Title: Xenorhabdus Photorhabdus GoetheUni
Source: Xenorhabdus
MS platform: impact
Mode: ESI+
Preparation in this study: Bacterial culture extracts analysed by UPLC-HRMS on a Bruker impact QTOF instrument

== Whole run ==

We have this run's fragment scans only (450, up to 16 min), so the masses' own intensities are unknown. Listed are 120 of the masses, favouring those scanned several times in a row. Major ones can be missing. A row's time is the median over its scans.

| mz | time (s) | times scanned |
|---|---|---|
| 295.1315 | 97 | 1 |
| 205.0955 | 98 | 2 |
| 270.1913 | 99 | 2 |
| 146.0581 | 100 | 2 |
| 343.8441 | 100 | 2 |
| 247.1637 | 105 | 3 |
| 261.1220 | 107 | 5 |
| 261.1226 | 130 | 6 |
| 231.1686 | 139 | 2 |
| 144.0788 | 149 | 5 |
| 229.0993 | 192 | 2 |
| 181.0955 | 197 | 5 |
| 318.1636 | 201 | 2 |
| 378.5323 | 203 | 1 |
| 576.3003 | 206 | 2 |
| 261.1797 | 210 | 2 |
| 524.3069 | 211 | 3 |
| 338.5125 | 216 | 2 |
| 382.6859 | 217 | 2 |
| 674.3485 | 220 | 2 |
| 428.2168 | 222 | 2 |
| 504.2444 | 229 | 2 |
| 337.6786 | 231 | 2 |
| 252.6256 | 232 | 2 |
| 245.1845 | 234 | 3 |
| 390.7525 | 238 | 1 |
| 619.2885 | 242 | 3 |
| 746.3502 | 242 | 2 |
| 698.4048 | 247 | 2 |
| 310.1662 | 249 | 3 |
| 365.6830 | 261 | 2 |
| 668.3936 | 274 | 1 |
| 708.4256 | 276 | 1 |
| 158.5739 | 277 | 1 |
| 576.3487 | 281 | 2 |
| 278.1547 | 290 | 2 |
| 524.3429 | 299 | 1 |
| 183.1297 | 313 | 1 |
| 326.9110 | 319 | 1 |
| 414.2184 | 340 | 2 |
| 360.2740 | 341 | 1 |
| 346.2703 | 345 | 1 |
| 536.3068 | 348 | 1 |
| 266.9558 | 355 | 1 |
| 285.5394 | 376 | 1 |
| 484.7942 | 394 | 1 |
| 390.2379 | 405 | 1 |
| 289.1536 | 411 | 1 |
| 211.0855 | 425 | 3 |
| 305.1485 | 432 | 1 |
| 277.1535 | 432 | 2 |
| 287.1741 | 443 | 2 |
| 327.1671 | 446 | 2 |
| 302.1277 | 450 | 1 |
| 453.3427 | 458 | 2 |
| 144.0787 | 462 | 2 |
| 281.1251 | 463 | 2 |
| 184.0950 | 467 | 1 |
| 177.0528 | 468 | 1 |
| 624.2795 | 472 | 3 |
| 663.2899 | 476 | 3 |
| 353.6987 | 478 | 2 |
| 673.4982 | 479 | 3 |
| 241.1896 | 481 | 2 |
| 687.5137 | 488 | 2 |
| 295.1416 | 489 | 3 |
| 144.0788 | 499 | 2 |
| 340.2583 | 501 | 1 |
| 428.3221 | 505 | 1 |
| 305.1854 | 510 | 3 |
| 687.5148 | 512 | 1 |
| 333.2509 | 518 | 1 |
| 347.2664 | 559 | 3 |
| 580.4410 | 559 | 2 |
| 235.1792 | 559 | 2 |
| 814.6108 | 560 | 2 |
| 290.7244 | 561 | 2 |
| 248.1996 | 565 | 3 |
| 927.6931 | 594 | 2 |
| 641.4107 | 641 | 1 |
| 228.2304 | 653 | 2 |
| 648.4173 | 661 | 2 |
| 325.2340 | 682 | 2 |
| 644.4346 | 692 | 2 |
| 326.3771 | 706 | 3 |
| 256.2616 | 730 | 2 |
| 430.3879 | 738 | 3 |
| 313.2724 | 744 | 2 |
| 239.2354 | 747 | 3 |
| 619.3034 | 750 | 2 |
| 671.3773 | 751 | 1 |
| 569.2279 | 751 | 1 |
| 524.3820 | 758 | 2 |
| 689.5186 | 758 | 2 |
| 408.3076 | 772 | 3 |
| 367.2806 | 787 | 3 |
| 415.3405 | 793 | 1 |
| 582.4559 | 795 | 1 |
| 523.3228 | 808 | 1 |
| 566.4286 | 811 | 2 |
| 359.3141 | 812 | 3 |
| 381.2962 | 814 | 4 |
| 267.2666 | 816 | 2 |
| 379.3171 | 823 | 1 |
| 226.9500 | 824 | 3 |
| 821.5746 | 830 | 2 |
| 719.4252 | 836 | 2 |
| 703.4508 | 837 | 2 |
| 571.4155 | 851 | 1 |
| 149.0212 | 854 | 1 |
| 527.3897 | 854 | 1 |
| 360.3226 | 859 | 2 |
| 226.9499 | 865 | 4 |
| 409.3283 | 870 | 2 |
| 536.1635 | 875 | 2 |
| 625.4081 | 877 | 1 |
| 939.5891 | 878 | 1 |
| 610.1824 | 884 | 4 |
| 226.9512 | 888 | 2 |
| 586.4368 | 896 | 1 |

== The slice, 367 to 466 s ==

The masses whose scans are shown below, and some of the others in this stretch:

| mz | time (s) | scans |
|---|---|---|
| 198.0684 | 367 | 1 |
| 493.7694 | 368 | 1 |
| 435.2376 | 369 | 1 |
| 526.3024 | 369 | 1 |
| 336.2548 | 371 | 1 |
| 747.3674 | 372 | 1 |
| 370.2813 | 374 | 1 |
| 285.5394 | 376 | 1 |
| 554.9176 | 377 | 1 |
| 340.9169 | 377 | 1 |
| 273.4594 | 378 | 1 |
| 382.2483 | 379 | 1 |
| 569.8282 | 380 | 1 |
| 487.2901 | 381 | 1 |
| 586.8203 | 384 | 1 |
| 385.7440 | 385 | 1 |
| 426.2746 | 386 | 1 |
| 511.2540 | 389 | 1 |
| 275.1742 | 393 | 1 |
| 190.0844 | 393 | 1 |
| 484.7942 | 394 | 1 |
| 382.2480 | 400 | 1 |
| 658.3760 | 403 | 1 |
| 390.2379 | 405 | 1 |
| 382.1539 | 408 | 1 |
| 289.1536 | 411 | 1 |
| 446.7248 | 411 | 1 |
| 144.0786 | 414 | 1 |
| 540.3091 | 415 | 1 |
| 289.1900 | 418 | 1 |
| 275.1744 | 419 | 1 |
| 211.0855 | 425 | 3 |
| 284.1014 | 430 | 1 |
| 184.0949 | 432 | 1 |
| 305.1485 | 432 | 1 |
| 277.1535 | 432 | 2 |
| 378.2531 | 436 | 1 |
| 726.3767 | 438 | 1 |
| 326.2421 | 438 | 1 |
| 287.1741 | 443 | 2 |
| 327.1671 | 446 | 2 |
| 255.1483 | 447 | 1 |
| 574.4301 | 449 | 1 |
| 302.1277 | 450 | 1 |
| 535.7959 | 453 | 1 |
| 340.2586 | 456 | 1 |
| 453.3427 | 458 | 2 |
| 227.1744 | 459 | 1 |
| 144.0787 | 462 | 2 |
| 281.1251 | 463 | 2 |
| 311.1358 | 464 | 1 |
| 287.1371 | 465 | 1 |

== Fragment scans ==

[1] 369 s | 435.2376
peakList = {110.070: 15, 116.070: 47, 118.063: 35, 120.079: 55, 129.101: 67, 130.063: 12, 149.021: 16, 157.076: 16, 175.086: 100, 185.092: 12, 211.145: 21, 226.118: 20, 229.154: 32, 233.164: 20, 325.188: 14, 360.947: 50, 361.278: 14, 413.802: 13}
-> Low-mass fragments fit 116.070 C5H10NO2+. Tentative formulas, best first: C25H31N4O3+, score 0.09.

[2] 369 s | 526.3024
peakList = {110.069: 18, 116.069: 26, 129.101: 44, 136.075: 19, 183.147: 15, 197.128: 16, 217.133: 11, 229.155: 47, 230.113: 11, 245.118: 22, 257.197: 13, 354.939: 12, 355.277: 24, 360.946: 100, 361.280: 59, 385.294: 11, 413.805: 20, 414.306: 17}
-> Low-mass fragments fit 116.069 C5H10NO2+.

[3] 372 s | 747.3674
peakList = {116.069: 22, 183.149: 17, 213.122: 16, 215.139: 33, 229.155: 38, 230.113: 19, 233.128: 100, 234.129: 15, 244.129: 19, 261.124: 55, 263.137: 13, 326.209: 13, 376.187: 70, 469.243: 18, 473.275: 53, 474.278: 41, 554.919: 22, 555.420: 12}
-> Ion C39H51N6O9+, likely [M+H]+ of C39H50N6O9; structure open. This scan alone may not settle the call.
Peak assignments: 326.209 C21H28NO2+; 263.137 C14H19N2O3+; 229.155 C16H21O+; 213.122 C10H17N2O3+; 183.149 C10H19N2O+; 116.069 C5H10NO2+

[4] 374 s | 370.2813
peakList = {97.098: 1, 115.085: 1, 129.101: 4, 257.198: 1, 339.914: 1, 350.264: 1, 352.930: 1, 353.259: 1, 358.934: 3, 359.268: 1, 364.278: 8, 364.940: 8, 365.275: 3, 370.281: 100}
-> Low-mass fragments fit 115.085 C5H11N2O+, 97.098 C7H13+.

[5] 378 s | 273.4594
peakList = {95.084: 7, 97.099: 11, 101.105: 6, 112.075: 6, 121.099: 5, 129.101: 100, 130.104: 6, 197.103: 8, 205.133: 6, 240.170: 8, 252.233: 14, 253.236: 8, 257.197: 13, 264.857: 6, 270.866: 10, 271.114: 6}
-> Unknown.

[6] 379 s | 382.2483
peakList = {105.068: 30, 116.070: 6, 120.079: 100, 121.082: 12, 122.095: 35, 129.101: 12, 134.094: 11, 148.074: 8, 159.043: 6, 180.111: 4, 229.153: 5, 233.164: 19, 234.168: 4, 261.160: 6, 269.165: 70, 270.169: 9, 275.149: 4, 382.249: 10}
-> Ion C23H32N3O2+, likely [M+H]+ of C23H31N3O2; structure open.
Chance of each structure for C23H31N3O2 [M+H]+: CCC(C)C(N)C(=O)NC(Cc1ccccc1)C(=O)NCCc1ccccc1 (in silico): 0.07; CC(C)CC(N)C(=O)NC(Cc1ccccc1)C(=O)NCCc1ccccc1 (in silico): 0.04; something else: 0.89
Peak assignments: 382.249 precursor; 269.165 C17H21N2O+; 233.164 C14H21N2O+; 180.111 C9H14N3O+; 159.043 C10H7O2+; 148.074 C9H10NO+; 134.094 C9H12N+; 129.101 C6H13N2O+; 122.095 C8H12N+; 120.079 C8H10N+; 116.070 C5H10NO2+; 105.068 C8H9+

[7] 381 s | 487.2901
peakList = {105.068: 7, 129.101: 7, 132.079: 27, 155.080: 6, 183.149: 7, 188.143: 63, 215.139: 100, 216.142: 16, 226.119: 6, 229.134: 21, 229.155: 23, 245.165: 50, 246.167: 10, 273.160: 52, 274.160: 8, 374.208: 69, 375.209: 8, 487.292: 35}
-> Ion C26H39N4O5+, likely [M+H]+ of C26H38N4O5; structure open.
Peak assignments: 487.292 precursor; 273.160 C16H21N2O2+; 245.165 C15H21N2O+; 229.134 C14H17N2O+; 188.143 C13H18N+; 183.149 C10H19N2O+; 155.080 C7H11N2O2+; 132.079 C9H10N+; 129.101 C6H13N2O+; 105.068 C8H9+

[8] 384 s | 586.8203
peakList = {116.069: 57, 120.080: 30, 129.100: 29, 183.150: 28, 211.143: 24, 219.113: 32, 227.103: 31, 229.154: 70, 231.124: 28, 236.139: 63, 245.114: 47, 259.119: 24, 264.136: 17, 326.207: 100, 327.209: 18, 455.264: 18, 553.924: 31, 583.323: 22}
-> Low-mass fragments fit 116.069 C5H10NO2+.

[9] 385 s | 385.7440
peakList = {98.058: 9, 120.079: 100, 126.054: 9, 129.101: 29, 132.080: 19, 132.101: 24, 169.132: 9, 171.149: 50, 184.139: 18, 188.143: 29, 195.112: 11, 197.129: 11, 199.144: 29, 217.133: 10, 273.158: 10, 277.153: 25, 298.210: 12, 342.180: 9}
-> Low-mass fragments fit 171.149 C9H19N2O+.

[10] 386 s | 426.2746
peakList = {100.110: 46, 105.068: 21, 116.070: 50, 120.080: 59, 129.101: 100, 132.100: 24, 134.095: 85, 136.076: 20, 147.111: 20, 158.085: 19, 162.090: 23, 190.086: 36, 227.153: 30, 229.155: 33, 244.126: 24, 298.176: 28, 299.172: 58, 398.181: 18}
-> Ion C25H36N3O3+, likely [M+H]+ of C25H35N3O3; structure open. This scan alone may not settle the call.
Chance of each structure for C25H35N3O3 [M+H]+: CNC(CC(C)C)C(=O)N(C)C(Cc1ccccc1)C(=O)NCCc1ccc(O)cc1: 0.07; CNC(CC(C)C)C(=O)N(C)C(Cc1ccccc1)C(=O)NCCc1ccccc1O (in silico): 0.04; something else: 0.89
Peak assignments: 299.172 C18H23N2O2+; 298.176 C19H24NO2+; 229.155 C16H21O+; 227.153 C15H19N2+; 190.086 C11H12NO2+; 162.090 C10H12NO+; 147.111 C6H15N2O2+; 134.095 C9H12N+; 132.100 C6H14NO2+; 129.101 C6H13N2O+; 120.080 C8H10N+; 116.070 C5H10NO2+; 105.068 C8H9+; 100.110 C6H14N+

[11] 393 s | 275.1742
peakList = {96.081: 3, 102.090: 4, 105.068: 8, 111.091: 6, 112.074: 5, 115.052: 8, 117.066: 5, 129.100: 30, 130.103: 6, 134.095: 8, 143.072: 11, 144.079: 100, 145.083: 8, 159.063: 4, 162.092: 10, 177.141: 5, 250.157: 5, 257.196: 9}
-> Ion C16H23N2O2+, likely [M+H]+ of C16H22N2O2; structure open. Class: Indoles and derivatives.
Chance of each structure for C16H22N2O2 [M+H]+: 6-hydroxy-N-[2-(1H-indol-3-yl)ethyl]hexanamide, O=C(CCCCCO)NCCc1c[nH]c2ccccc12: 0.21; 2-Hydroxy-N-[2-(1H-indol-3-yl)ethyl]-3-methylpentanamide, CCC(C)C(O)C(=O)NCCc1c[nH]c2ccccc12: 0.04; N-[2-(1H-indol-3-yl)ethyl]-4-methoxypentanamide, COC(C)CCC(=O)NCCc1c[nH]c2ccccc12: 0.04; something else: 0.71
Peak assignments: 162.092 C10H12NO+; 144.079 C10H10N+; 134.095 C9H12N+; 129.100 C6H13N2O+; 117.066 C4H9N2O2+; 115.052 C9H7+; 112.074 C6H10NO+; 111.091 C6H11N2+; 105.068 C8H9+

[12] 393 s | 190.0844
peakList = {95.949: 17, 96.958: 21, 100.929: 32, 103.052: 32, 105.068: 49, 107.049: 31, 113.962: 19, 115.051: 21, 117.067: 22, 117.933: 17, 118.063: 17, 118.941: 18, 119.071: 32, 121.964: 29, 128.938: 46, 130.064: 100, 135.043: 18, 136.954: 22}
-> Best ion formula, uncertain: C11H12NO2+. Much of the strong signal is not assigned to this ion.

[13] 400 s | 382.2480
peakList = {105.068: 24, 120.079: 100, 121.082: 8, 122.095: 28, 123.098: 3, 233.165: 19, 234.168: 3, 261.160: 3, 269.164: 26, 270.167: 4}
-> Ion C23H32N3O2+, likely [M+H]+ of C23H31N3O2; structure open.
Chance of each structure for C23H31N3O2 [M+H]+: CCC(C)C(N)C(=O)NC(Cc1ccccc1)C(=O)NCCc1ccccc1 (in silico): 0.07; CC(C)CC(N)C(=O)NC(Cc1ccccc1)C(=O)NCCc1ccccc1 (in silico): 0.04; something else: 0.89
Peak assignments: 269.164 C17H21N2O+; 233.165 C14H21N2O+; 122.095 C8H12N+; 120.079 C8H10N+; 105.068 C8H9+

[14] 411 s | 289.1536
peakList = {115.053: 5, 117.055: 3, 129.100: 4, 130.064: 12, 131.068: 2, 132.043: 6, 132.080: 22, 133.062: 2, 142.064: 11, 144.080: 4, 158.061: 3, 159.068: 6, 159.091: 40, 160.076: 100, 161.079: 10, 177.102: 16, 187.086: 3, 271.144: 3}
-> Ion C16H21N2O3+, likely [M+H]+ of C16H20N2O3; structure open.
Chance of each structure for C16H20N2O3 [M+H]+: N-[2-(5-hydroxy-1H-indol-3-yl)ethyl]-5-oxohexanamide, CC(=O)CCCC(=O)NCCc1c[nH]c2ccc(O)cc12: 0.10; CCC(C)C(=O)C(=O)NCCc1c[nH]c2ccc(O)cc12 (in silico): 0.04; something else: 0.86
Peak assignments: 177.102 C10H13N2O+; 160.076 C10H10NO+; 159.091 C10H11N2+; 144.080 C10H10N+; 142.064 C10H8N+; 132.080 C9H10N+; 132.043 C8H6NO+; 130.064 C9H8N+; 115.053 C9H7+

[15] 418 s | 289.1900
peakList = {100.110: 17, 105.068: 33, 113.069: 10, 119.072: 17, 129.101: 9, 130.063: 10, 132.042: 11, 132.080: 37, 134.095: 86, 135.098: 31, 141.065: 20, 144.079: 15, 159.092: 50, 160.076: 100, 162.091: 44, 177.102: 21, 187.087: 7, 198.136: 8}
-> Ion C17H25N2O2+, likely [M+H]+ of C17H24N2O2; structure open.
Chance of each structure for C17H24N2O2 [M+H]+: CC(C)CC1C(=O)N(C)C(Cc2ccccc2)C(=O)N1C: 0.10; CCC(C)C1C(=O)N(C)C(Cc2ccccc2)C(=O)N1C (in silico): 0.04; something else: 0.86
Peak assignments: 177.102 C10H13N2O+; 162.091 C10H12NO+; 160.076 C10H10NO+; 159.092 C10H11N2+; 144.079 C10H10N+; 141.065 C6H9N2O2+; 134.095 C9H12N+; 132.080 C9H10N+; 132.042 C8H6NO+; 130.063 C9H8N+; 129.101 C6H13N2O+; 113.069 C5H9N2O+; 105.068 C8H9+; 100.110 C6H14N+

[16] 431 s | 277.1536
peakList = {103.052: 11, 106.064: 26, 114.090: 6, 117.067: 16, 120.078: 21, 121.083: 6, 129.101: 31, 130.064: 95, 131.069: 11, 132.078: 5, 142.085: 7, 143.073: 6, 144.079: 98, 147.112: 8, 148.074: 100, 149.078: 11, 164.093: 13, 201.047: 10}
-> Best ion formula, uncertain: C15H21N2O3+.
Peak assignments: 148.074 C9H10NO+; 147.112 C6H15N2O2+; 144.079 C10H10N+; 142.085 C7H12NO2+; 132.078 C9H10N+; 130.064 C9H8N+; 129.101 C6H13N2O+; 117.067 C9H9+; 114.090 C6H12NO+; 106.064 C7H8N+; 103.052 C8H7+

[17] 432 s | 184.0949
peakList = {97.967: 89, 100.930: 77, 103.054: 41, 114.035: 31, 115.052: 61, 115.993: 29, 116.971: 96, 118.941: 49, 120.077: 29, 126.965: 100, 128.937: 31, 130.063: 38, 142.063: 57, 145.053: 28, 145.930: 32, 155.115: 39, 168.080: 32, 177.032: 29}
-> Losses from the precursor: 3 H2O to 130.063, CH2O2 + H2O to 120.077.

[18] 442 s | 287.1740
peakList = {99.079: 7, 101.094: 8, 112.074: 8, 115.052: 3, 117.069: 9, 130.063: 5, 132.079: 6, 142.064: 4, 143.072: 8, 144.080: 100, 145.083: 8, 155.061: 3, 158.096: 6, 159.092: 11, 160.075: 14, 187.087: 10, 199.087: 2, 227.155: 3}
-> Ion C17H23N2O2+, likely [M+H]+ of C17H22N2O2; structure open. Class: Indoles and derivatives.
Chance of each structure for C17H22N2O2 [M+H]+: COC(C)(C(=O)NCCc1c[nH]c2ccccc12)C1CC1 (in silico): 0.12; something else: 0.88
Peak assignments: 187.087 C11H11N2O+; 160.075 C10H10NO+; 159.092 C10H11N2+; 158.096 C11H12N+; 144.080 C10H10N+; 132.079 C9H10N+; 130.063 C9H8N+; 117.069 C9H9+; 112.074 C6H10NO+; 101.094 C6H13O+; 99.079 C6H11O+

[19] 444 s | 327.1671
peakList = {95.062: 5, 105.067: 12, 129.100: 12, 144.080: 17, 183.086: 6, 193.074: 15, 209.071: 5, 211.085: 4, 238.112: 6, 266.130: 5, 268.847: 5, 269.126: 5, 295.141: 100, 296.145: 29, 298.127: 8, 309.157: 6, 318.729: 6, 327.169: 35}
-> Losses from the precursor: CH4O to 295.141.

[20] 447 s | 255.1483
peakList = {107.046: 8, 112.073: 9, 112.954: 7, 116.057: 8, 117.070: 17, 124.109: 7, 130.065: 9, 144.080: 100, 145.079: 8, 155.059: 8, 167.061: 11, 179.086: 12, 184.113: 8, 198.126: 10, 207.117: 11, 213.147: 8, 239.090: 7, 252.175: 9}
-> Best ion formula, uncertain: C16H19N2O+.
Peak assignments: 198.126 C14H16N+ (loss of C2H3NO); 155.059 C10H7N2+; 144.080 C10H10N+; 130.065 C9H8N+; 124.109 C8H14N+; 117.070 C9H9+; 107.046 C7H7O+

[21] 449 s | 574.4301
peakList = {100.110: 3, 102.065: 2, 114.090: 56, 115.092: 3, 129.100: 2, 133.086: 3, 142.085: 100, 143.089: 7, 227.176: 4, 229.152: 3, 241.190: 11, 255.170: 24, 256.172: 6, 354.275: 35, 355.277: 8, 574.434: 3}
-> Tentatively Rhabdopeptide 1, CNC(CC(C)C)C(=O)N(C)C(C(=O)NC(C(=O)N(C)C(C(=O)NCCc1ccccc1)C(C)C)C(C)C)C(C)C or a related isomer (C32H55N5O4, [M+H]+).
Chance of each structure for C32H55N5O4 [M+H]+: Rhabdopeptide 1, CNC(CC(C)C)C(=O)N(C)C(C(=O)NC(C(=O)N(C)C(C(=O)NCCc1ccccc1)C(C)C)C(C)C)C(C)C: 0.28; CNC(CC(C)C)C(=O)N(C)C(C(=O)N(C)C(C(=O)NC(C(=O)NCCc1ccccc1)C(C)C)C(C)C)C(C)C (in silico): 0.06; something else: 0.66
Peak assignments: 574.434 precursor; 142.085 C7H12NO2+; 114.090 C6H12NO+

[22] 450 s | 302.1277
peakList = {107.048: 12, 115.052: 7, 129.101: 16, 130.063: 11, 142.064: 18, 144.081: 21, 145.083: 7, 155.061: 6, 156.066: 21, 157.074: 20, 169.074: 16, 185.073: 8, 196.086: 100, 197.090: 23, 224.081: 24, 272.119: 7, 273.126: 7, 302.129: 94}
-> The ion is C19H16N3O+.
Peak assignments: 302.129 precursor; 224.081 C13H10N3O+ (loss of C6H6); 196.086 C12H10N3+; 169.074 C11H9N2+; 157.074 C10H9N2+; 155.061 C10H7N2+; 144.081 C10H10N+; 142.064 C10H8N+; 130.063 C9H8N+; 115.052 C9H7+; 107.048 C7H7O+

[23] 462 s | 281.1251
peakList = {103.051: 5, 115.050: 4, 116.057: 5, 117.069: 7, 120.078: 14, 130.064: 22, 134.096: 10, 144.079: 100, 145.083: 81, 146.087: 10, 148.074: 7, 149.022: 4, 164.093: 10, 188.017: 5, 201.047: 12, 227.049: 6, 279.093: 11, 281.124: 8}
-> Best ion formula, uncertain: C17H17N2O2+.
Peak assignments: 281.124 precursor; 148.074 C9H10NO+; 144.079 C10H10N+; 134.096 C9H12N+; 130.064 C9H8N+; 120.078 C8H10N+; 117.069 C9H9+; 115.050 C4H7N2O2+

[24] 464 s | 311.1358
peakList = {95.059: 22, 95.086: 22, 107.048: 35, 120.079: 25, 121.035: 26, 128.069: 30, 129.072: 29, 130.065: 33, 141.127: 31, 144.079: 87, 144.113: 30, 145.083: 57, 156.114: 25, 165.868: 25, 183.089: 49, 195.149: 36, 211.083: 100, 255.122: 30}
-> Low-mass fragments fit 95.086 C7H11+.

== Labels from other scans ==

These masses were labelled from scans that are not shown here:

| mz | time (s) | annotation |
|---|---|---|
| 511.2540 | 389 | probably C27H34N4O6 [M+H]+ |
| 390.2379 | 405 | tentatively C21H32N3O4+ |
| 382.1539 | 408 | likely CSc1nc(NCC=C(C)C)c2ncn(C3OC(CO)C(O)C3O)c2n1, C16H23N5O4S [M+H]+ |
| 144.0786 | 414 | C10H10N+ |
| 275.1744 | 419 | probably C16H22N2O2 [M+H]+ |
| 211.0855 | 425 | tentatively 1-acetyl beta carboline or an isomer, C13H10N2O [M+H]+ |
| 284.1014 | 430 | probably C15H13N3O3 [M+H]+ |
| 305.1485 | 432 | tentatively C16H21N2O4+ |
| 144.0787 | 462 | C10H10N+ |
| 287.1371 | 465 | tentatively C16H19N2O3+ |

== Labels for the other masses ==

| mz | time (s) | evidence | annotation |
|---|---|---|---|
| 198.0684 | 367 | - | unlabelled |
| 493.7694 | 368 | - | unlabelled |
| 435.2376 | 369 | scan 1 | unlabelled |
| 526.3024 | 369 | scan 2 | unlabelled |
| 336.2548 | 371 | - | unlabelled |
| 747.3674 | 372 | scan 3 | probably C39H50N6O9 [M+H]+ |
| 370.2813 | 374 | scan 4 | unlabelled |
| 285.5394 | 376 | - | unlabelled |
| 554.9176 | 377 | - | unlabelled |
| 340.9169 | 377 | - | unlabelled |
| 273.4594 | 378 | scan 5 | unlabelled |
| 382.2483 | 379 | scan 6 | probably C23H31N3O2 [M+H]+ |
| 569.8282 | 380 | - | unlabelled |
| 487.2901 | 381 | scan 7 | probably C26H38N4O5 [M+H]+ |
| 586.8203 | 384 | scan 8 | unlabelled |
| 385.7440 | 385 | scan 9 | unlabelled |
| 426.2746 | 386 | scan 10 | probably C25H35N3O3 [M+H]+ |
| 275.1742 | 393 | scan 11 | probably C16H22N2O2 [M+H]+ |
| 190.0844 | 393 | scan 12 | tentatively C11H12NO2+ (the spectrum may be mixed) |
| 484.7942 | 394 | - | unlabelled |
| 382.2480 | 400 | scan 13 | probably C23H31N3O2 [M+H]+ |
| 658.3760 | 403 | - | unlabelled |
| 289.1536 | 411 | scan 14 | probably C16H20N2O3 [M+H]+ |
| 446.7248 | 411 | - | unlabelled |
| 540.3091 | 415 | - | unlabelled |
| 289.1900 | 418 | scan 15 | probably C17H24N2O2 [M+H]+ |
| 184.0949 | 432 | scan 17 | unlabelled |
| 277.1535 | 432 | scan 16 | tentatively C15H21N2O3+ |
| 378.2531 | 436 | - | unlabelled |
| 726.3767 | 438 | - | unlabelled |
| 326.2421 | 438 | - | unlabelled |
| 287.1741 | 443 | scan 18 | probably C17H22N2O2 [M+H]+ |
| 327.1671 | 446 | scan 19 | unlabelled |
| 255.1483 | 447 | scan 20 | tentatively C16H19N2O+ |
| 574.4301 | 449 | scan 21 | tentatively Rhabdopeptide 1 or an isomer, C32H55N5O4 [M+H]+ |
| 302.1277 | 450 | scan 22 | C19H16N3O+ |
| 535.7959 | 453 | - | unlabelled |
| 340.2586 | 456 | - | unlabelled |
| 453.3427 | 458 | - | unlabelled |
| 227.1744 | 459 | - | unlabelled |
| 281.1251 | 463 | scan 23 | tentatively C17H17N2O2+ |
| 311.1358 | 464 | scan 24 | unlabelled |